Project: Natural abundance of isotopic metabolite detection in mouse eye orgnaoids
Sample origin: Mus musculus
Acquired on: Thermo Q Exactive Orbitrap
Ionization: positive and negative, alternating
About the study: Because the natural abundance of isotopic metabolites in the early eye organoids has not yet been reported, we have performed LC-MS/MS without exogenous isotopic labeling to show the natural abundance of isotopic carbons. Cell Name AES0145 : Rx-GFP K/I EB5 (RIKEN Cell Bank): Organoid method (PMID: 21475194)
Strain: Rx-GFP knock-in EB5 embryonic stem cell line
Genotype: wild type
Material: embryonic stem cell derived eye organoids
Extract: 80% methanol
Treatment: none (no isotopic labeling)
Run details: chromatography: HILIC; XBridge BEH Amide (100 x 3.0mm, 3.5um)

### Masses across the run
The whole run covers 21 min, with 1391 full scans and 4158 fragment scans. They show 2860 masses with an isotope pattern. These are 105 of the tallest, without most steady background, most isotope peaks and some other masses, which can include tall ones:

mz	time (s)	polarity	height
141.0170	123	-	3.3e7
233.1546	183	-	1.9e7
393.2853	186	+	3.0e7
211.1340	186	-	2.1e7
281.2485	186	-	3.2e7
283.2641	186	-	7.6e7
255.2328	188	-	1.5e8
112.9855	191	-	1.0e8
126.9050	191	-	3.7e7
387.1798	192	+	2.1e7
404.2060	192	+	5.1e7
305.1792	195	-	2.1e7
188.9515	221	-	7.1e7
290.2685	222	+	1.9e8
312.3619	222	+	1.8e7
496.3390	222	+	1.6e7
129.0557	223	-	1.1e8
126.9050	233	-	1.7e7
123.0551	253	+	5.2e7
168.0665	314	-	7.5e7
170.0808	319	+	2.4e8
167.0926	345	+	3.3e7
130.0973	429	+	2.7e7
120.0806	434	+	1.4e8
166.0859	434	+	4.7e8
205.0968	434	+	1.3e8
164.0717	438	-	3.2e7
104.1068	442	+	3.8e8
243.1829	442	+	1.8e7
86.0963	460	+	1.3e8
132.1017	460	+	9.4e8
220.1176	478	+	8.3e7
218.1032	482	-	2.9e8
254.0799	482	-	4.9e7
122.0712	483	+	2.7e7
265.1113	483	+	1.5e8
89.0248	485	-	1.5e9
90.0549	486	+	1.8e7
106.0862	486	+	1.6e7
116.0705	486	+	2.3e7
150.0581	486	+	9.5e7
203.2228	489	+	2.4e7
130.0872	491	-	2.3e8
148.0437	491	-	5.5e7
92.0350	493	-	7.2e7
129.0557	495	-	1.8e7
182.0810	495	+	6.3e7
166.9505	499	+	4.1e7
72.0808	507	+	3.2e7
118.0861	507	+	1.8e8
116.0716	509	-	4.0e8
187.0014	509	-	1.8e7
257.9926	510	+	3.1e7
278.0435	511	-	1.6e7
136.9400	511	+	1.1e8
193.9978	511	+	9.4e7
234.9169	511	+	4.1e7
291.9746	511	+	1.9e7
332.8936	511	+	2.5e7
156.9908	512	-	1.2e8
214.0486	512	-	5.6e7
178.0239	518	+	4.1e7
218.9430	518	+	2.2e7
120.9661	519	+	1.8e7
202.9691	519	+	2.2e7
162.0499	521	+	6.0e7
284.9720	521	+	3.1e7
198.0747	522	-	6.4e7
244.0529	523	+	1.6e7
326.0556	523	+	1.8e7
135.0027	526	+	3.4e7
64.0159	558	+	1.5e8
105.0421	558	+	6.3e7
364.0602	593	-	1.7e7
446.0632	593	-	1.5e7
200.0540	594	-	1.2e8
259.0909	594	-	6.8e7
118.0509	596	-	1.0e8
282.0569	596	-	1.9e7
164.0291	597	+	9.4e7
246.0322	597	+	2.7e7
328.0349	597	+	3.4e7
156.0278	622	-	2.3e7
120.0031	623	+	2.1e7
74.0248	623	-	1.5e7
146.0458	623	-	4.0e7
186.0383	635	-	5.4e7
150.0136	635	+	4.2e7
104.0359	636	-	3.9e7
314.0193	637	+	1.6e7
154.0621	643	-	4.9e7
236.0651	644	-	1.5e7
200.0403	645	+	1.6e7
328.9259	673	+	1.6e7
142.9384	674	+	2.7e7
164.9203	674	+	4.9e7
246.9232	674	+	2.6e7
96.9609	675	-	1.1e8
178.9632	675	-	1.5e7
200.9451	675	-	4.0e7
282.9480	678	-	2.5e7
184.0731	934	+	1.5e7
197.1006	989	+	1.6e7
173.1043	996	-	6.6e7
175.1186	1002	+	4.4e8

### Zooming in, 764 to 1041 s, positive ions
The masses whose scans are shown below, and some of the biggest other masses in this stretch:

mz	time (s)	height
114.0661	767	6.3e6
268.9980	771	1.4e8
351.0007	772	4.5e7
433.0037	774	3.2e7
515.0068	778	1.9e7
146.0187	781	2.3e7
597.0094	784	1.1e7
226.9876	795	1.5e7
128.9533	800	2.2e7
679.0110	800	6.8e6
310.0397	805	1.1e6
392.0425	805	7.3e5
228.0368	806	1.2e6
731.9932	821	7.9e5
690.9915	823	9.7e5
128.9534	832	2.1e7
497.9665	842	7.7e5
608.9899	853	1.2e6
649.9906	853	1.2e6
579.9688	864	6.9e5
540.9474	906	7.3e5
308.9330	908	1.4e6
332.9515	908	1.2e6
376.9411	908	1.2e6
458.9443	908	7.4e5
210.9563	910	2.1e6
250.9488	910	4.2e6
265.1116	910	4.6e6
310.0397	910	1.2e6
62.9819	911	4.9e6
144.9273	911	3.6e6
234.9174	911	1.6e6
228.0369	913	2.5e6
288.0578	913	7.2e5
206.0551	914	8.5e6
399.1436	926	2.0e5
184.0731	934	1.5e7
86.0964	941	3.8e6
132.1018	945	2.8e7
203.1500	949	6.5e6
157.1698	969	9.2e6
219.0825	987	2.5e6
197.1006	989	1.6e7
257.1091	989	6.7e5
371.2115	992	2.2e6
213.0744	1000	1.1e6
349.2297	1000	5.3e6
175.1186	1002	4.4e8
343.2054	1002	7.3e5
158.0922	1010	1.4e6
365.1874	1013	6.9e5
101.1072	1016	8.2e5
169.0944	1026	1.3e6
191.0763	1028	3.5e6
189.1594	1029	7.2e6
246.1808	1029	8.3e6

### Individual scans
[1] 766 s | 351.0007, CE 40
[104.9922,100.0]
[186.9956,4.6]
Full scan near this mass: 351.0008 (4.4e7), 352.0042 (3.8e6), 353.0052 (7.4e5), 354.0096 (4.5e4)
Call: Reads as salt cluster ion (C8H12O8Na5+). (p = 0.93)

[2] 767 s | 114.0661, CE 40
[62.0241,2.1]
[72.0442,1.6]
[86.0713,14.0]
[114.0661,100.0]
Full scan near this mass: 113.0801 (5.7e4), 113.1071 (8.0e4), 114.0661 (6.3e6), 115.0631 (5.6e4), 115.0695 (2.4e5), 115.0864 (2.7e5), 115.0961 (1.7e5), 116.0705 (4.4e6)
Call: Ion C4H8N3O+, likely [M+H]+ of C4H7N3O; structure open. (p = 0.86).
Possible structures for C4H7N3O [M+H]+ (probability): Creatinine, CN1CC(=O)NC1=N (27%) | something else (73%)
Peak assignments: 114.0661 C4H8N3O+ (precursor) | 86.0713 C3H8N3+ loss of CO | 72.0442 C3H6NO+ loss of CH2N2

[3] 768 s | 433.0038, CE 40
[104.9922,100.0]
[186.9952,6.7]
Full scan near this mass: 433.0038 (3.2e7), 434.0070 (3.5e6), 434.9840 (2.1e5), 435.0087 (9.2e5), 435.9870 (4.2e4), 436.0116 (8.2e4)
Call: Reads as salt cluster ion (C10H15O10Na6+). (p = 0.87)

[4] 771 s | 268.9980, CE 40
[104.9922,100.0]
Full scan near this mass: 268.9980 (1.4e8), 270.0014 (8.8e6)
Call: Reads as salt cluster ion (C6H9O6Na4+). This scan alone may not settle the call. (p = 0.95)

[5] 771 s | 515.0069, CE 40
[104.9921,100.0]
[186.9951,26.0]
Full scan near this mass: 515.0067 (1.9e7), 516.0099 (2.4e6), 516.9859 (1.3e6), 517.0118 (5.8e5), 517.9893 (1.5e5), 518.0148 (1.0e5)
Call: Reads as salt cluster ion (C12H18O12Na7+). (p = 0.88)

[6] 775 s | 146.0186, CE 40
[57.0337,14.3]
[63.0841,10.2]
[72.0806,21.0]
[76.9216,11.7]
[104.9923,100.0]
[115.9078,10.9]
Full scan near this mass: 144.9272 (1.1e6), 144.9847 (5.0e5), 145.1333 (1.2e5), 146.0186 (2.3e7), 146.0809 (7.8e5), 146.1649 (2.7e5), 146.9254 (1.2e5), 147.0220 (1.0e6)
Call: No confident formula. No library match.

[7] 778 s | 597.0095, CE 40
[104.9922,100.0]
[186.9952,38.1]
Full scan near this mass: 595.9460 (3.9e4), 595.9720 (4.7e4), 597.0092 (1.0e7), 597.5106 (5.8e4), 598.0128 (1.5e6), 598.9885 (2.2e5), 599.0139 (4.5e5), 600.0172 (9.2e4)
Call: Reads as salt cluster ion (C14H21O14Na8+). (p = 0.92)

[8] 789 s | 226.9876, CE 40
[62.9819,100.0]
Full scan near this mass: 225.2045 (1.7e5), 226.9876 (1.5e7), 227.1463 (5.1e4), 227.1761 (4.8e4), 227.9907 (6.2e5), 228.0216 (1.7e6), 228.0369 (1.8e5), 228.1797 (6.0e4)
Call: Reads as salt cluster ion (C4H7O5Na4+). (p = 0.97)

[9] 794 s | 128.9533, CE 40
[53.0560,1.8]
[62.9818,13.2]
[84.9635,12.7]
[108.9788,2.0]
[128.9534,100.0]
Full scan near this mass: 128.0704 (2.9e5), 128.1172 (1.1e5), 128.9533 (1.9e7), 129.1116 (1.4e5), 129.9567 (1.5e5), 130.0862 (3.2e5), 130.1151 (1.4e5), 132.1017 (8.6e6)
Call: Reads as inorganic or metal-containing ion. (p = 0.65)

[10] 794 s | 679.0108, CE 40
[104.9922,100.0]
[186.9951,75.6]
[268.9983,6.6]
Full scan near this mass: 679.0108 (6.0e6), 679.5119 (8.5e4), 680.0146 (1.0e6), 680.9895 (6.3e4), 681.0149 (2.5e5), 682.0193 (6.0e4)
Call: Reads as salt cluster ion (C16H24O16Na9+). (p = 0.62)

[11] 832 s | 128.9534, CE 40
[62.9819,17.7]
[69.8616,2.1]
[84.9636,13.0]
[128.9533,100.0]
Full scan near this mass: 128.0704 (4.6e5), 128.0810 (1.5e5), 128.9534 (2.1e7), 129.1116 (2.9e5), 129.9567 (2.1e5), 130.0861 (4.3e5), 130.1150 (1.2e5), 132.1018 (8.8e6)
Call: Reads as inorganic or metal-containing ion. This scan alone may not settle the call. (p = 0.78)

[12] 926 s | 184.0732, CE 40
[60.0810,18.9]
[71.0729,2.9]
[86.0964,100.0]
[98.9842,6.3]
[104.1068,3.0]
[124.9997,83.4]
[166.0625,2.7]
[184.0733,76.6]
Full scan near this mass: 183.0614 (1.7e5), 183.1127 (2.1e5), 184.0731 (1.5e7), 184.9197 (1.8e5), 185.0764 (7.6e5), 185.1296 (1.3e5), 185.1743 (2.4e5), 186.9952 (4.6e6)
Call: Ion formula C5H15NO4P+; adduct and structure open. (p = 1.00).
Peak assignments: 184.0733 C5H15NO4P+ (precursor) | 124.9997 C2H6O4P+ loss of C3H9N | 98.9842 H4O4P+ loss of C5H11N | 86.0964 C5H12N+ loss of H3PO4 | 60.0810 C3H10N+ loss of C2H5O4P

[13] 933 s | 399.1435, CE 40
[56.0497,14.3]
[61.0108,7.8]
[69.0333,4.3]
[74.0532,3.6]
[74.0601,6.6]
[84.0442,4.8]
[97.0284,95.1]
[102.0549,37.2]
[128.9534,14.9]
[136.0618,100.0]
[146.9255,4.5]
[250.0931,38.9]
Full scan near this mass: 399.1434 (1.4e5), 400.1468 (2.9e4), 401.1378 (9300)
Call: [M+H]+ of S-adenosyl-L-methionine (C15H22N6O5S); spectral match. C[S+](CCC(N)C(=O)[O-])CC1OC(n2cnc3c(N)ncnc32)C(O)C1O.
Peak assignments: 250.0931 C10H12N5O3+ from *CC1OC(n2cnc3c(N)ncnc32)C(O)C1O | 136.0618 C5H6N5+ protonated adenine | 102.0549 C4H8NO2+ | 97.0284 C5H5O2+ | 74.0601 C3H8NO+ | 61.0108 C2H5S+ | 56.0497 C3H6N+

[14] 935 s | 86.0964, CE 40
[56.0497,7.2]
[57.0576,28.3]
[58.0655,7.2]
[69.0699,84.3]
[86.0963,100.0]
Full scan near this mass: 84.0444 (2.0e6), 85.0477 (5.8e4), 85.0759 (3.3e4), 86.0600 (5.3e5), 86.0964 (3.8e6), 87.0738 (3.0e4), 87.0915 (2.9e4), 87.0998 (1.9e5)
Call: Ion formula C5H12N+; adduct and structure open. Possibly formed in the source. (p = 1.00).
Peak assignments: 86.0963 C5H12N+ (precursor) | 69.0699 C5H9+ loss of NH3 | 58.0655 C3H8N+ loss of C2H4 | 56.0497 C3H6N+ loss of C2H6

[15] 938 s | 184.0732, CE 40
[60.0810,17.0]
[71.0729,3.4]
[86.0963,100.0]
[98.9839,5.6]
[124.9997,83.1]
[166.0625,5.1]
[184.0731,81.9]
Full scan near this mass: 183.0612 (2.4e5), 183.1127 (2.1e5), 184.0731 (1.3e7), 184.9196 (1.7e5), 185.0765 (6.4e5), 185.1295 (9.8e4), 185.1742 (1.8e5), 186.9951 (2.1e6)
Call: Ion formula C5H15NO4P+; adduct and structure open. (p = 1.00).
Peak assignments: 184.0731 C5H15NO4P+ (precursor) | 166.0625 C5H13NO3P+ loss of H2O | 124.9997 C2H6O4P+ loss of C3H9N | 98.9839 H4O4P+ loss of C5H11N | 86.0963 C5H12N+ loss of H3PO4 | 60.0810 C3H10N+ loss of C2H5O4P

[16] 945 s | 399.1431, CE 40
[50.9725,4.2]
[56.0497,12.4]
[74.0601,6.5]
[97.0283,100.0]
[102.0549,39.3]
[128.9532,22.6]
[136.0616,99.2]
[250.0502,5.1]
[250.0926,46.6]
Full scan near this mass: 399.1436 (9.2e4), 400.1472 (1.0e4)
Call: Neutral formula C15H22N6O5S ([M+H]+); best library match S-adenosyl-L-methionine, SMILES C[S+](CCC(N)C(=O)[O-])CC1OC(n2cnc3c(N)ncnc32)C(O)C1O. No standard was run, so an isomer is possible.
Peak assignments: 250.0926 C10H12N5O3+ from *CC1OC(n2cnc3c(N)ncnc32)C(O)C1O | 136.0616 C5H6N5+ protonated adenine | 102.0549 C4H8NO2+ | 97.0283 C5H5O2+ | 74.0601 C3H8NO+ | 56.0497 C3H6N+

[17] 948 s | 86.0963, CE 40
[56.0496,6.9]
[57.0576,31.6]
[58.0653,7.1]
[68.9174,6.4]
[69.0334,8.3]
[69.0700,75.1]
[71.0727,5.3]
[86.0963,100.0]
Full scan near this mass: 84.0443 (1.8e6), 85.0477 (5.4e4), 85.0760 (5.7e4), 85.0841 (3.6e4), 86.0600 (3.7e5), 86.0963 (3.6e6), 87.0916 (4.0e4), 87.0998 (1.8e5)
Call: Ion formula C5H12N+; adduct and structure open. (p = 1.00).
Peak assignments: 86.0963 C5H12N+ (precursor) | 69.0700 C5H9+ loss of NH3 | 58.0653 C3H8N+ loss of C2H4 | 56.0496 C3H6N+ loss of C2H6

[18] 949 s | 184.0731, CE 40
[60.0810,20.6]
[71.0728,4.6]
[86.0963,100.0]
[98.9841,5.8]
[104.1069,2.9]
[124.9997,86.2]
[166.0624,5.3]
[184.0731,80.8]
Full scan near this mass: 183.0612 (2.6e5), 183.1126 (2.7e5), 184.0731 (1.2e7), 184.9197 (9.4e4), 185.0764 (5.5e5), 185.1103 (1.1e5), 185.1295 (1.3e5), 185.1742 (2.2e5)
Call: Ion formula C5H15NO4P+; adduct and structure open. (p = 1.00).
Peak assignments: 184.0731 C5H15NO4P+ (precursor) | 166.0624 C5H13NO3P+ loss of H2O | 124.9997 C2H6O4P+ loss of C3H9N | 98.9841 H4O4P+ loss of C5H11N | 86.0963 C5H12N+ loss of H3PO4 | 60.0810 C3H10N+ loss of C2H5O4P

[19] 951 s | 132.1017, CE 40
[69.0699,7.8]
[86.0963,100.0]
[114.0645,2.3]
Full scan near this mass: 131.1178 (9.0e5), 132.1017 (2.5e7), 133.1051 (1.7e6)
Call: Ion C6H14NO2+, likely [M+H]+ of C6H13NO2; structure open. (p = 0.99). Likely class: Carboxylic acids and derivatives.
Possible structures for C6H13NO2 [M+H]+ (probability): Isoleucine, CCC(C)C(N)C(=O)O (23%) | Leucine, CC(C)CC(N)C(=O)O (12%) | Norleucine, CCCCC(N)C(=O)O (4%) | something else (61%)
Peak assignments: 86.0963 C5H12N+ loss of CH2O2 | 69.0699 C5H9+ loss of CH5NO2

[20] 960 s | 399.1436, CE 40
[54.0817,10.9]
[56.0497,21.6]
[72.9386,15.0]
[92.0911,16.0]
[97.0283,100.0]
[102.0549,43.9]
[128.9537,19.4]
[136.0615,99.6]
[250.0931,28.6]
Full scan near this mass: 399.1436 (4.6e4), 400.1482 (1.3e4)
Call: Neutral formula C15H22N6O5S ([M+H]+); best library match S-adenosyl-L-methionine, SMILES C[S+](CCC(N)C(=O)[O-])CC1OC(n2cnc3c(N)ncnc32)C(O)C1O. A positional isomer or stereoisomer could give the same spectrum.
Peak assignments: 250.0931 C10H12N5O3+ from *CC1OC(n2cnc3c(N)ncnc32)C(O)C1O | 136.0615 C5H6N5+ protonated adenine | 102.0549 C4H8NO2+ | 97.0283 C5H5O2+ | 56.0497 C3H6N+

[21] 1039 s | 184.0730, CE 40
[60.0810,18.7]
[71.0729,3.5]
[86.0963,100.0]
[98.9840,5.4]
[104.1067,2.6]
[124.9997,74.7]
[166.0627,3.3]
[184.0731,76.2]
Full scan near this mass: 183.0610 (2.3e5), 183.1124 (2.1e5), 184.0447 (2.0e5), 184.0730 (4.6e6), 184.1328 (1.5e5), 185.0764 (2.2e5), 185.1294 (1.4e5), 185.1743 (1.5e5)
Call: Ion formula C5H15NO4P+; adduct and structure open. (p = 1.00).
Peak assignments: 184.0731 C5H15NO4P+ (precursor) | 124.9997 C2H6O4P+ loss of C3H9N | 98.9840 H4O4P+ loss of C5H11N | 86.0963 C5H12N+ loss of H3PO4 | 60.0810 C3H10N+ loss of C2H5O4P

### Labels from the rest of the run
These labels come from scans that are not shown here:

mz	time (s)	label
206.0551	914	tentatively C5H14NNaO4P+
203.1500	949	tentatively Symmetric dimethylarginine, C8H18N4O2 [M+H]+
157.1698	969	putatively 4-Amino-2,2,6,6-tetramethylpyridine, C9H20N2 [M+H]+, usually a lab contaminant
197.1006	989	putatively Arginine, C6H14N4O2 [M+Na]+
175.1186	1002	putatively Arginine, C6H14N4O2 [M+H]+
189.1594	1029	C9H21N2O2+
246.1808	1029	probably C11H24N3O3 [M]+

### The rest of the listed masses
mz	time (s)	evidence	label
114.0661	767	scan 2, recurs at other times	probably C4H7N3O [M+H]+ (perhaps background, or a peak's tail)
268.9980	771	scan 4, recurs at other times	probably a salt cluster ion (perhaps background, or a peak's tail)
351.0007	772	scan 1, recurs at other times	probably a salt cluster ion (perhaps background, or a peak's tail)
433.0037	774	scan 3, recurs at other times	probably a salt cluster ion (perhaps background, or a peak's tail)
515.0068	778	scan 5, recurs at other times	probably a salt cluster ion (perhaps background, or a peak's tail)
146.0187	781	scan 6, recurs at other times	unlabelled (perhaps background, or a peak's tail)
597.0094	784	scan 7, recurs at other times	probably a salt cluster ion (perhaps background, or a peak's tail)
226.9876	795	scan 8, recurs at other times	probably a salt cluster ion (perhaps background, or a peak's tail)
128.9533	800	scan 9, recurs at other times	probably an inorganic or metal-containing ion (perhaps background, or a peak's tail)
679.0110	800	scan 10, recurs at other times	probably a salt cluster ion (perhaps background, or a peak's tail)
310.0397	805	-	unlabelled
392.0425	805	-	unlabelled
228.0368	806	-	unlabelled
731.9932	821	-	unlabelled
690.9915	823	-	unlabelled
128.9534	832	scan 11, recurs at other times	probably an inorganic or metal-containing ion (perhaps background, or a peak's tail)
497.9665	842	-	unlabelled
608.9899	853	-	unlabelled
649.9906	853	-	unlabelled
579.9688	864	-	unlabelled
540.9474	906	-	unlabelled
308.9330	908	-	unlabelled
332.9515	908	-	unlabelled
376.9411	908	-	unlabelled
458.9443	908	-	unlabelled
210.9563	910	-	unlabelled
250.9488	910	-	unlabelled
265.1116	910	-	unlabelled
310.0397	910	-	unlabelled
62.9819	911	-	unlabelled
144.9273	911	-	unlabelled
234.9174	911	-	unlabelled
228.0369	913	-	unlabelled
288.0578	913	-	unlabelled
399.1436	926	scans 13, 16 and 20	putatively S-adenosyl-L-methionine, C15H22N6O5S [M+H]+
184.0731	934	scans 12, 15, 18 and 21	C5H15NO4P+
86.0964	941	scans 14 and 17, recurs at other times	C5H12N+ (perhaps background, or a peak's tail)
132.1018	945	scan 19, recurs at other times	probably C6H13NO2 [M+H]+ (perhaps background, or a peak's tail)
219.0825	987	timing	probably [M+2Na-H]+ of the molecule that gives 197.1006 (putatively Arginine)
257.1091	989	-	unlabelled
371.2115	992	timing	probably [2M+Na]+ of the molecule that gives 197.1006 (putatively Arginine)
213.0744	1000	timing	probably [M+K]+ of the molecule that gives 175.1186 (putatively Arginine)
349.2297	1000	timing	probably [2M+H]+ of the molecule that gives 175.1186 (putatively Arginine)
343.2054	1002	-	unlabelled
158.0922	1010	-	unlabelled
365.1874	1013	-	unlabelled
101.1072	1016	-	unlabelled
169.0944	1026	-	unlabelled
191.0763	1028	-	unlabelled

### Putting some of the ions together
- At 989 s, 3 masses probably come from one molecule, putatively Arginine (C6H14N4O2): 197.1006 [M+Na]+, 219.0825 [M+2Na-H]+ and 371.2115 [2M+Na]+.
- At 1002 s, 3 masses probably come from one molecule, putatively Arginine (C6H14N4O2): 175.1186 [M+H]+, 213.0744 [M+K]+ and 349.2297 [2M+H]+.